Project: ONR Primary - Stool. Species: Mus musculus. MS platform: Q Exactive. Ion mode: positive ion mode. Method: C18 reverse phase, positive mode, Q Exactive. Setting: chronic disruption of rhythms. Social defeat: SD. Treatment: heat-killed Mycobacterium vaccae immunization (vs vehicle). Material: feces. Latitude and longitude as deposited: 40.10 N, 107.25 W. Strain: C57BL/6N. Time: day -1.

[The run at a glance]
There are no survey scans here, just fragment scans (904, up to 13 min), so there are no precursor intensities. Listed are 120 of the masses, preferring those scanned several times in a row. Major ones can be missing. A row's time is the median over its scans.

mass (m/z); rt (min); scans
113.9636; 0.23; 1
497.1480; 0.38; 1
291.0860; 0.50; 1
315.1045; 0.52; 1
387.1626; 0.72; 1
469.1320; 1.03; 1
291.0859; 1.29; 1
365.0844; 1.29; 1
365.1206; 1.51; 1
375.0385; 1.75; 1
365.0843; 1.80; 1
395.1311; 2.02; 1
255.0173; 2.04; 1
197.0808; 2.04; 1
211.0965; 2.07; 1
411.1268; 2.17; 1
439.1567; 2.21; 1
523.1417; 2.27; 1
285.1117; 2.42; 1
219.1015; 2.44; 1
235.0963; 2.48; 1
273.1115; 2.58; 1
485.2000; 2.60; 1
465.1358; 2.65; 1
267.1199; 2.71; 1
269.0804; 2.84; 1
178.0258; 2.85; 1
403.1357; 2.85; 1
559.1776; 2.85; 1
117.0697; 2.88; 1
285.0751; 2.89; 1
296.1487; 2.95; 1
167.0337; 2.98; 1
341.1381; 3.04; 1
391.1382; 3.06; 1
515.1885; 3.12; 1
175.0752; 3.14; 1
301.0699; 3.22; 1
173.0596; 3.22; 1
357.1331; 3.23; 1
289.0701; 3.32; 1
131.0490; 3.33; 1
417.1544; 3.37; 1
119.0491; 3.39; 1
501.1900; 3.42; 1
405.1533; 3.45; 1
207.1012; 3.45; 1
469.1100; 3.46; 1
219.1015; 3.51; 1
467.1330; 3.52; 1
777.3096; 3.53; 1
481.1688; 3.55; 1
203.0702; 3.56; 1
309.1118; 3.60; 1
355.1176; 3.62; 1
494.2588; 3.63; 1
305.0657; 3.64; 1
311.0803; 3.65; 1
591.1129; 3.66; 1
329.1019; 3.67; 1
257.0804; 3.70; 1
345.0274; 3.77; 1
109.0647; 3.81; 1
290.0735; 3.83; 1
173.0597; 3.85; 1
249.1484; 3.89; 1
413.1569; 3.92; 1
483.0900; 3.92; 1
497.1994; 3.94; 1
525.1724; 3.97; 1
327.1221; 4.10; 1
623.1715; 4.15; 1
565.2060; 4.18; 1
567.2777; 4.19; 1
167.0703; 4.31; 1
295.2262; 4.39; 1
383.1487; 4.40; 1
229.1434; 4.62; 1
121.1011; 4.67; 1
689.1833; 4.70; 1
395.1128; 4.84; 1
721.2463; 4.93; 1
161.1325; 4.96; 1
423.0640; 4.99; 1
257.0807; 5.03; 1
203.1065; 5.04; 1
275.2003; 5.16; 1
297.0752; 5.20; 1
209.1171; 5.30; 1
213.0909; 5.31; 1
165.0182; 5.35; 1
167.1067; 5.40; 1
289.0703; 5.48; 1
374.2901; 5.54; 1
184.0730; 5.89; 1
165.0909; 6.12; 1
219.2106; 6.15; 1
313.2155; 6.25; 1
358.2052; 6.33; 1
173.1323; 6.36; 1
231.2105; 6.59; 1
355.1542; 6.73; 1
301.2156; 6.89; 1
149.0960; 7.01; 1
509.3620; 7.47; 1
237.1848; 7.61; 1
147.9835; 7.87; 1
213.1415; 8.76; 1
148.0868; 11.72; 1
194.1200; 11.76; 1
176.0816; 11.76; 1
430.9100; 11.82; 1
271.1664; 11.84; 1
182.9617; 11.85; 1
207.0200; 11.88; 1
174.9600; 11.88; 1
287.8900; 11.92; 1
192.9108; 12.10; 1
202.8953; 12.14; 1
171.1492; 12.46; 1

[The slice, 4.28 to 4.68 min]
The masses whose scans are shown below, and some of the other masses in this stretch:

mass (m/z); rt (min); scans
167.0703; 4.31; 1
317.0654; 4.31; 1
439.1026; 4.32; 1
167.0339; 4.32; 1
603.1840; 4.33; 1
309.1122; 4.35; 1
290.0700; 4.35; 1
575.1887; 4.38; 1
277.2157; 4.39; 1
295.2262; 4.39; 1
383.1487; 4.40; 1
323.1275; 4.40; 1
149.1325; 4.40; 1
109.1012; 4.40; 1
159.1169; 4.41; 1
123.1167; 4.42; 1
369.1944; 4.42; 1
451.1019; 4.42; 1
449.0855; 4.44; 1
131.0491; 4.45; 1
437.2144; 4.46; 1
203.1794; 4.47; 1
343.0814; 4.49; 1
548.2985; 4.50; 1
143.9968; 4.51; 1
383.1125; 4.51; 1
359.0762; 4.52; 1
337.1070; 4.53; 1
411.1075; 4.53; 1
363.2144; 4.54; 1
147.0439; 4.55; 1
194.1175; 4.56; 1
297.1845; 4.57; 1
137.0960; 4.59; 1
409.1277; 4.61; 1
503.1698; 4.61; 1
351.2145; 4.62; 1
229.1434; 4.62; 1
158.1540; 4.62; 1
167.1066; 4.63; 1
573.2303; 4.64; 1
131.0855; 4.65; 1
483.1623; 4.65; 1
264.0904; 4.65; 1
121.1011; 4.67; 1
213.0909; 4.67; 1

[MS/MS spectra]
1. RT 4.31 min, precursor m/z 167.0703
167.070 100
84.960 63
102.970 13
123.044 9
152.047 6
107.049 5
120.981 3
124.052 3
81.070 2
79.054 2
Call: By mass alone: 123.044 C7H7O2+, 107.049 C7H7O+.

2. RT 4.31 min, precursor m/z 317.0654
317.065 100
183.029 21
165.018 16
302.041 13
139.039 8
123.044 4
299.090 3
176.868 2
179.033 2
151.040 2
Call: Composition C16H13O7+; not identified further. (p = 0.99).
Peaks: 123.044: C7H7O2+ | 139.039: C7H7O3+ | 165.018: C8H5O4+ | 179.033: C9H7O4+ | 183.029: C8H7O5+ | 302.041: C15H10O7+• | 317.065: precursor

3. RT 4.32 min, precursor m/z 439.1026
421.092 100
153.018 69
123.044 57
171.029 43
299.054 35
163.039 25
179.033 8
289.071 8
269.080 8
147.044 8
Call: Ion formula probably C23H19O9+. (p = 0.76).
Peaks: 123.044: C7H7O2+ | 147.044: C9H7O2+ | 153.018: C7H5O4+ | 163.039: C9H7O3+ | 171.029: C7H7O5+ | 179.033: C9H7O4+ | 269.080: C16H13O4+ | 289.071: C15H13O6+ | 299.054: C16H11O6+ | 421.092: C23H17O8+

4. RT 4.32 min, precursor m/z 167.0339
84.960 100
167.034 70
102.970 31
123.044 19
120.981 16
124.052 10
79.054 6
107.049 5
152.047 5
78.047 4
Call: Likely calcium adduct ion: CaC3H10N3ONa+. (p = 0.67)

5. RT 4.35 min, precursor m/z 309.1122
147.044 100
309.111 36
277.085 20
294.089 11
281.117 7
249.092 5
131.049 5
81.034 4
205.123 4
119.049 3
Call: Composition C19H17O4+; not identified further. (p = 1.00).
Peaks: 131.049: C9H7O+ | 147.044: C9H7O2+ | 249.092: C17H13O2+ | 277.085: C18H13O3+ | 281.117: C18H17O3+ | 294.089: C18H14O4+• | 309.111: precursor

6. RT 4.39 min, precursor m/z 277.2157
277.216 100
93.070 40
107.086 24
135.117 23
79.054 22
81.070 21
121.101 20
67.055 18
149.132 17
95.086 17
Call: Composition C18H29O2+; not identified further. (p = 1.00).
Peaks: 67.055: C5H7+ | 79.054: C6H7+ | 81.070: C6H9+ | 93.070: C7H9+ | 95.086: C7H11+ | 107.086: C8H11+ | 121.101: C9H13+ | 135.117: C10H15+ | 149.132: C11H17+ | 277.216: precursor

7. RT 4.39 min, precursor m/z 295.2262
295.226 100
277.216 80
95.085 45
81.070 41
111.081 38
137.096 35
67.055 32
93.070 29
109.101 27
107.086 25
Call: Composition C18H31O3+; not identified further. (p = 1.00).
Peaks: 67.055: C5H7+ | 81.070: C6H9+ | 93.070: C7H9+ | 95.085: C7H11+ | 107.086: C8H11+ | 109.101: C8H13+ | 111.081: C7H11O+ | 137.096: C9H13O+ | 277.216: C18H29O2+ | 295.226: precursor

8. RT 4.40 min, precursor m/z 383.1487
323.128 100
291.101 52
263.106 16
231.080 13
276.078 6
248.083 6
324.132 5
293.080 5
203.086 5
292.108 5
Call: Composition C22H23O6+; not identified further. (p = 1.00).
Peaks: 203.086: C16H11+ | 231.080: C17H11O+ | 263.106: C18H15O2+ | 291.101: C19H15O3+ | 293.080: C18H13O4+ | 323.128: C20H19O4+

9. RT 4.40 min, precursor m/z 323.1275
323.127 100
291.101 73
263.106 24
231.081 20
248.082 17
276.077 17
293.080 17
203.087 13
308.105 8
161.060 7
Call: Composition C20H19O4+; not identified further. (p = 1.00).
Peaks: 161.060: C10H9O2+ | 231.081: C17H11O+ | 248.082: C17H12O2+• | 263.106: C18H15O2+ | 276.077: C18H12O3+• | 291.101: C19H15O3+ | 293.080: C18H13O4+ | 308.105: C19H16O4+• | 323.127: precursor

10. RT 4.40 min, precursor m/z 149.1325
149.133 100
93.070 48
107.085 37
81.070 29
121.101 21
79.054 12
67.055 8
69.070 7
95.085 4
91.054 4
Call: Composition C11H17+; not identified further. (p = 1.00).
Peaks: 67.055: C5H7+ | 69.070: C5H9+ | 79.054: C6H7+ | 81.070: C6H9+ | 91.054: C7H7+ | 93.070: C7H9+ | 95.085: C7H11+ | 107.085: C8H11+ | 121.101: C9H13+ | 149.133: precursor

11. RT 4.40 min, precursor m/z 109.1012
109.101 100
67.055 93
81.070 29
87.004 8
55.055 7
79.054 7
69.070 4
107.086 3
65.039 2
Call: Composition C8H13+; not identified further. (p = 1.00).
Peaks: 55.055: C4H7+ | 67.055: C5H7+ | 69.070: C5H9+ | 79.054: C6H7+ | 81.070: C6H9+ | 109.101: precursor

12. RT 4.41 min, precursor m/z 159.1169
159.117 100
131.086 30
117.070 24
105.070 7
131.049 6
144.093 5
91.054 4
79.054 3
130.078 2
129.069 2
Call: Composition C12H15+; not identified further. (p = 1.00).
Peaks: 79.054: C6H7+ | 91.054: C7H7+ | 105.070: C8H9+ | 117.070: C9H9+ | 129.069: C10H9+ | 131.086: C10H11+ | 144.093: C11H12+• | 159.117: precursor

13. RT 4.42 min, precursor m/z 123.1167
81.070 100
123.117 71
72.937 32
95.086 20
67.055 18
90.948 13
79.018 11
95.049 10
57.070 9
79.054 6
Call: Composition C9H15+; not identified further. (p = 1.00).
Peaks: 57.070: C4H9+ | 67.055: C5H7+ | 79.054: C6H7+ | 81.070: C6H9+ | 95.086: C7H11+ | 123.117: precursor

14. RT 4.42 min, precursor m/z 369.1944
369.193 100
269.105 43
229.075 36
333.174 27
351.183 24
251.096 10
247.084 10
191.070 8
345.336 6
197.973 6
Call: Neutral losses: H2O to 351.183, 2 H2O to 333.174.

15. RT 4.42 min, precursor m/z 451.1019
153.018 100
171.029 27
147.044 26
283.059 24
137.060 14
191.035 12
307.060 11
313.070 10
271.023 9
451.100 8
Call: Ion formula probably C24H19O9+. (p = 0.75).
Peaks: 137.060: C8H9O2+ | 147.044: C9H7O2+ | 153.018: C7H5O4+ | 171.029: C7H7O5+ | 191.035: C10H7O4+ | 283.059: C16H11O5+ | 307.060: C18H11O5+ | 313.070: C17H13O6+ | 451.100: precursor

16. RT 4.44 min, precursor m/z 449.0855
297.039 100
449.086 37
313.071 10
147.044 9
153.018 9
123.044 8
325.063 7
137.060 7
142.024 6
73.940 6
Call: [M+H]+ of C24H16O9; best candidate, uncertain: Mururin A, O=c1cc2oc3cc4c(c5oc(O)cc(c2cc1O)c35)CC(O)C(c1ccc(O)c(O)c1)O4. (p = 0.50).
Peaks: 123.044: C7H7O2+ | 137.060: C8H9O2+ | 147.044: C9H7O2+ | 153.018: C7H5O4+ | 297.039: C16H9O6+ | 313.071: C17H13O6+ | 449.086: precursor
Possible structures for C24H16O9 [M+H]+ (probability): Mururin A, O=c1cc2oc3cc4c(c5oc(O)cc(c2cc1O)c35)CC(O)C(c1ccc(O)c(O)c1)O4 0.50 | something else 0.50

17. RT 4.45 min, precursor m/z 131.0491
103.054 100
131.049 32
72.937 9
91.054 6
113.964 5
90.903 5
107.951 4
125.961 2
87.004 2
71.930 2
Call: Composition C9H7O+; not identified further. (p = 1.00). Class: Cinnamic acids and derivatives.
Peaks: 103.054: C8H7+ | 131.049: precursor

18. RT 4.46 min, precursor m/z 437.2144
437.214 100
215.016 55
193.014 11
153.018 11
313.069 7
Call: Ion formula probably C21H34NaO8+. (p = 0.81).
Peaks: 153.018: C7H5O4+ | 193.014: C9H5O5+ | 215.016: C6H8NaO7+ | 437.214: precursor

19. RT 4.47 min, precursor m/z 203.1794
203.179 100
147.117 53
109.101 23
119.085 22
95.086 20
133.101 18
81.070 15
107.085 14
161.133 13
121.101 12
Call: Composition C15H23+; not identified further. (p = 1.00).
Peaks: 81.070: C6H9+ | 95.086: C7H11+ | 107.085: C8H11+ | 109.101: C8H13+ | 119.085: C9H11+ | 121.101: C9H13+ | 133.101: C10H13+ | 147.117: C11H15+ | 161.133: C12H17+ | 203.179: precursor

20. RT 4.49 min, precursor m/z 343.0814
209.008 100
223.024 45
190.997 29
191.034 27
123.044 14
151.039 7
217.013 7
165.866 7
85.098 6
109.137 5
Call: Ion formula probably C18H15O7+. (p = 0.59).
Peaks: 123.044: C7H7O2+ | 151.039: C8H7O3+ | 191.034: C10H7O4+ | 209.008: C9H5O6+ | 223.024: C10H7O6+

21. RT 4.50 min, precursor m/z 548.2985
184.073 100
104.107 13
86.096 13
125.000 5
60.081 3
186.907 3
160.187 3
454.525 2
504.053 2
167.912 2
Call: By mass alone: 104.107 C5H14NO+, 86.096 C5H12N+. Candidate ion formulas, none certain: C26H47NO9P+ 0.38; C28H47KNO7+ 0.09.

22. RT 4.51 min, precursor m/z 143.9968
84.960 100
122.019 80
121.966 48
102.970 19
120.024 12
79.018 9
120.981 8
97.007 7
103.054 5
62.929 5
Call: Likely inorganic or metal-containing ion. This scan alone may not settle the call. (p = 0.78)

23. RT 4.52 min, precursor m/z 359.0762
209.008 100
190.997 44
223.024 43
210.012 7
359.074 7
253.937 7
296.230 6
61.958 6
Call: Candidate ion formulas, none certain: C18H15O8+ 0.86. Assuming C18H15O8+: peaks explained: 223.024 C10H7O6+, 209.008 C9H5O6+.

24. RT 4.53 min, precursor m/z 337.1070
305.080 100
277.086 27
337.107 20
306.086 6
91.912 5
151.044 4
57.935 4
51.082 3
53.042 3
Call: Composition C20H17O5+; not identified further. (p = 1.00).
Peaks: 277.086: C18H13O3+ | 305.080: C19H13O4+ | 337.107: precursor
Possible structures for C20H18O6 [M+H-H2O]+ (probability): 3-Hydroxyterphenyllin, COc1cc(-c2ccc(O)cc2)c(OC)c(O)c1-c1ccc(O)c(O)c1 0.17 | something else 0.83

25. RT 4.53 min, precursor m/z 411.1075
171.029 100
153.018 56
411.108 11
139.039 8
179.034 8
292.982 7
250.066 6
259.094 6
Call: By mass alone: 171.029 C7H7O5+, 139.039 C7H7O3+.

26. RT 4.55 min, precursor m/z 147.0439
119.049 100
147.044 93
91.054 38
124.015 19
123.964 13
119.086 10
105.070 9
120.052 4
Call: Composition C9H7O2+; not identified further. (p = 1.00).
Peaks: 91.054: C7H7+ | 119.049: C8H7O+ | 147.044: precursor

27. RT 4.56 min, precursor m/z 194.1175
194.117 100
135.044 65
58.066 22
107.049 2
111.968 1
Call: [M]+ of C11H16NO2; best candidate, uncertain: (4-carboxyphenyl)methyl-trimethylazanium, C[N+](C)(C)Cc1ccc(C(=O)O)cc1. (p = 0.58).
Peaks: 58.066: C3H8N+ | 135.044: C8H7O2+ | 194.117: precursor
Possible structures for C11H16NO2 [M]+ (probability): (4-carboxyphenyl)methyl-trimethylazanium, C[N+](C)(C)Cc1ccc(C(=O)O)cc1 0.58 | (3-carboxyphenyl)methyl-trimethylazanium, C[N+](C)(C)Cc1cccc(C(=O)O)c1 0.06 | something else 0.36

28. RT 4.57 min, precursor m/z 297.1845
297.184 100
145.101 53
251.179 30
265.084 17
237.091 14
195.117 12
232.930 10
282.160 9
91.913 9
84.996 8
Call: Ion formula probably C20H25O2+. (p = 0.81).
Peaks: 145.101: C11H13+ | 195.117: C15H15+ | 251.179: C19H23+ | 297.184: precursor
Possible structures (probability): 2-(4-tert-butylphenyl)-3-phenylbutanoic acid, CC(c1ccccc1)C(C(=O)O)c1ccc(C(C)(C)C)cc1 as [M+H]+ 0.08 | Aquilarabietic acid H, C=C(C)c1ccc2c(c1)C(O)CC1C(C)(C(=O)O)CCCC21C as [M+H-H2O]+ 0.05 | something else 0.87

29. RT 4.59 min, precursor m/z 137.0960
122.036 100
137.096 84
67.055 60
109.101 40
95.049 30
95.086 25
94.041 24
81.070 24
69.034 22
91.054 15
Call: Ion C9H13O+, likely [M+H]+ of C9H12O; structure open. (p = 0.90).
Peaks: 67.055: C5H7+ | 69.034: C4H5O+ | 81.070: C6H9+ | 91.054: C7H7+ | 94.041: C6H6O+• | 95.049: C6H7O+ | 95.086: C7H11+ | 109.101: C8H13+ | 137.096: precursor
Possible structures for C9H12O [M+H]+ (probability): Mesitol, Cc1cc(C)c(O)c(C)c1 0.40 | 2,4,4-trimethylcyclohexa-2,5-dien-1-one, CC1=CC(C)(C)C=CC1=O 0.20 | 2,3,6-Trimethylphenol, Cc1ccc(C)c(O)c1C 0.06 | 3,4,5-trimethylphenol, Cc1cc(O)cc(C)c1C 0.05 | 2,3,5-trimethylphenol, Cc1cc(C)c(C)c(O)c1 0.04 | something else 0.25

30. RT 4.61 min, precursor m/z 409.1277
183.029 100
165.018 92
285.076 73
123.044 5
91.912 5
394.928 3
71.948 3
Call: Ion formula probably C23H21O7+. (p = 0.83).
Peaks: 123.044: C7H7O2+ | 165.018: C8H5O4+ | 183.029: C8H7O5+ | 285.076: C16H13O5+

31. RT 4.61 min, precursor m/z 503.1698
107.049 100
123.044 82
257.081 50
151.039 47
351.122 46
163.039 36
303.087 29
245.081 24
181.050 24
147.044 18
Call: Ion C29H27O8+, likely [M+H]+ of C29H26O8; structure open. (p = 0.95). Class: Diarylheptanoids.
Peaks: 107.049: C7H7O+ | 123.044: C7H7O2+ | 147.044: C9H7O2+ | 151.039: C8H7O3+ | 163.039: C9H7O3+ | 181.050: C9H9O4+ | 245.081: C14H13O4+ | 257.081: C15H13O4+ | 303.087: C16H15O6+ | 351.122: C21H19O5+

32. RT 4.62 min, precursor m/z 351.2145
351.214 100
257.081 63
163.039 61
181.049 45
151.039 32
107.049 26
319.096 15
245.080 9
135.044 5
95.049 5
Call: Ion formula probably C18H32NaO5+. This scan alone may not settle the call.

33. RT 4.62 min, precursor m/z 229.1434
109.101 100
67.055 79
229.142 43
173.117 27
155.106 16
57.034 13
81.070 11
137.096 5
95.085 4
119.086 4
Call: Ion C12H21O4+, likely [M+H]+ of C12H20O4; structure open. (p = 0.98).
Peaks: 57.034: C3H5O+ | 67.055: C5H7+ | 81.070: C6H9+ | 95.085: C7H11+ | 109.101: C8H13+ | 119.086: C9H11+ | 137.096: C9H13O+ | 155.106: C9H15O2+ | 173.117: C9H17O3+ | 229.142: precursor

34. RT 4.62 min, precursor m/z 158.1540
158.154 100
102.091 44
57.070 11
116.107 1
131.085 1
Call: Ion C9H20NO+, likely [M+H]+ of C9H19NO; structure open. (p = 0.98).
Peaks: 57.070: C4H9+ | 102.091: C5H12NO+ | 158.154: precursor

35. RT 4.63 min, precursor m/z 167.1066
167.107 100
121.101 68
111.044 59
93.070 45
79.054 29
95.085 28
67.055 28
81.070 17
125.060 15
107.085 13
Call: Ion C10H15O2+, likely [M+H]+ of C10H14O2; structure open. (p = 0.76).
Peaks: 67.055: C5H7+ | 79.054: C6H7+ | 81.070: C6H9+ | 93.070: C7H9+ | 95.085: C7H11+ | 107.085: C8H11+ | 111.044: C6H7O2+ | 121.101: C9H13+ | 125.060: C7H9O2+ | 167.107: precursor

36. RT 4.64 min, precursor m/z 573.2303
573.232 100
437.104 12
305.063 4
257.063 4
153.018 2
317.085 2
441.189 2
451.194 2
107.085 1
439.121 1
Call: Ion C28H38NaO11+, likely [M+Na]+ of C28H38O11; structure open. (p = 0.91). Class: Prenol lipids.
Peaks: 107.085: C8H11+ | 153.018: C7H5O4+ | 257.063: C9H14NaO7+ | 305.063: C13H14NaO7+ | 317.085: C11H18NaO9+ | 439.121: C18H24NaO11+ | 441.189: C23H30NaO7+ | 451.194: C21H32NaO9+ | 573.232: precursor

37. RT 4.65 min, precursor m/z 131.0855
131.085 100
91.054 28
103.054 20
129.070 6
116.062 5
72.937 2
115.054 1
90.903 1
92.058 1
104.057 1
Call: Composition C10H11+; not identified further. (p = 0.94).
Peaks: 91.054: C7H7+ | 103.054: C8H7+ | 116.062: C9H8+• | 131.085: precursor

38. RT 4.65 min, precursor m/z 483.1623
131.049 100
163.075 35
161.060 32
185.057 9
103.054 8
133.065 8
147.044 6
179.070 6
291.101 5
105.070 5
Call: Ion C24H28NaO9+, likely [M+Na]+ of C24H28O9; structure open. (p = 0.98). Class: Phenols.
Peaks: 103.054: C8H7+ | 105.070: C8H9+ | 131.049: C9H7O+ | 133.065: C9H9O+ | 147.044: C9H7O2+ | 161.060: C10H9O2+ | 163.075: C10H11O2+ | 179.070: C10H11O3+ | 185.057: C10H10NaO2+ | 291.101: C19H15O3+
Possible structures for C24H28O9 [M+Na]+ (probability): COc1cc(C(O)C(COC(C)=O)Oc2ccc(C=CCOC(C)=O)cc2OC)ccc1O 0.50 | COc1cc(C(O)C(COC(C)=O)Oc2ccc(C=CCOC(C)=O)cc2)cc(OC)c1O 0.04 | something else 0.46

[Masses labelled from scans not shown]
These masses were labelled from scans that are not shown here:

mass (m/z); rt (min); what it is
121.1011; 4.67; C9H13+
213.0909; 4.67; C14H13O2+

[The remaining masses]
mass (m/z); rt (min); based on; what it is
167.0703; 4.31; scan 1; unassigned
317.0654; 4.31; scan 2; C16H13O7+
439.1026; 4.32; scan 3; tentatively C23H19O9+
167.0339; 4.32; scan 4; probably a calcium adduct ion
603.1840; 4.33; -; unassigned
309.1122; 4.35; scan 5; C19H17O4+
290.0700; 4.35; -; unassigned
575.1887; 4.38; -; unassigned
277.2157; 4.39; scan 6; C18H29O2+
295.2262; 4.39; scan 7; C18H31O3+
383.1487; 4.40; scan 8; C22H23O6+
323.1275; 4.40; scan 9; C20H19O4+
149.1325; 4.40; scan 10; C11H17+
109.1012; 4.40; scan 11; C8H13+
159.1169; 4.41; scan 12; C12H15+
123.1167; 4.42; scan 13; C9H15+
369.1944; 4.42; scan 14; unassigned
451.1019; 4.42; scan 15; tentatively C24H19O9+
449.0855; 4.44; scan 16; tentatively Mururin A, C24H16O9 [M+H]+
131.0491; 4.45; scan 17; C9H7O+
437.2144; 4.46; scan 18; tentatively C21H34NaO8+
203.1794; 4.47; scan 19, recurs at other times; C15H23+ (perhaps background, or a peak's tail)
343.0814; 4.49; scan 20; tentatively C18H15O7+
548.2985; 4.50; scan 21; unassigned
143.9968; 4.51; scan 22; probably an inorganic or metal-containing ion
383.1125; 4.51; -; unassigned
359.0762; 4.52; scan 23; unassigned
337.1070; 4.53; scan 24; C20H17O5+
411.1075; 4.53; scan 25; unassigned
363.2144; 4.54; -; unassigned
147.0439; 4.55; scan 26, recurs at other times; C9H7O2+ (perhaps background, or a peak's tail)
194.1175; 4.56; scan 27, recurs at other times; tentatively (4-carboxyphenyl)methyl-trimethylazanium, C11H16NO2 [M]+, usually a lab contaminant (perhaps background, or a peak's tail)
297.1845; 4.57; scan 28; tentatively C20H25O2+
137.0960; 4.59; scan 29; probably C9H12O [M+H]+
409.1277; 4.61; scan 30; tentatively C23H21O7+
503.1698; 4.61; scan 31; probably C29H26O8 [M+H]+
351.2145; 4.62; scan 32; tentatively C18H32NaO5+
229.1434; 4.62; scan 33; probably C12H20O4 [M+H]+
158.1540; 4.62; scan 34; probably C9H19NO [M+H]+
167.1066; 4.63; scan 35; probably C10H14O2 [M+H]+
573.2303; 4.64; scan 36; probably C28H38O11 [M+Na]+
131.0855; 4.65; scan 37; C10H11+
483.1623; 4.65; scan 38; probably C24H28O9 [M+Na]+
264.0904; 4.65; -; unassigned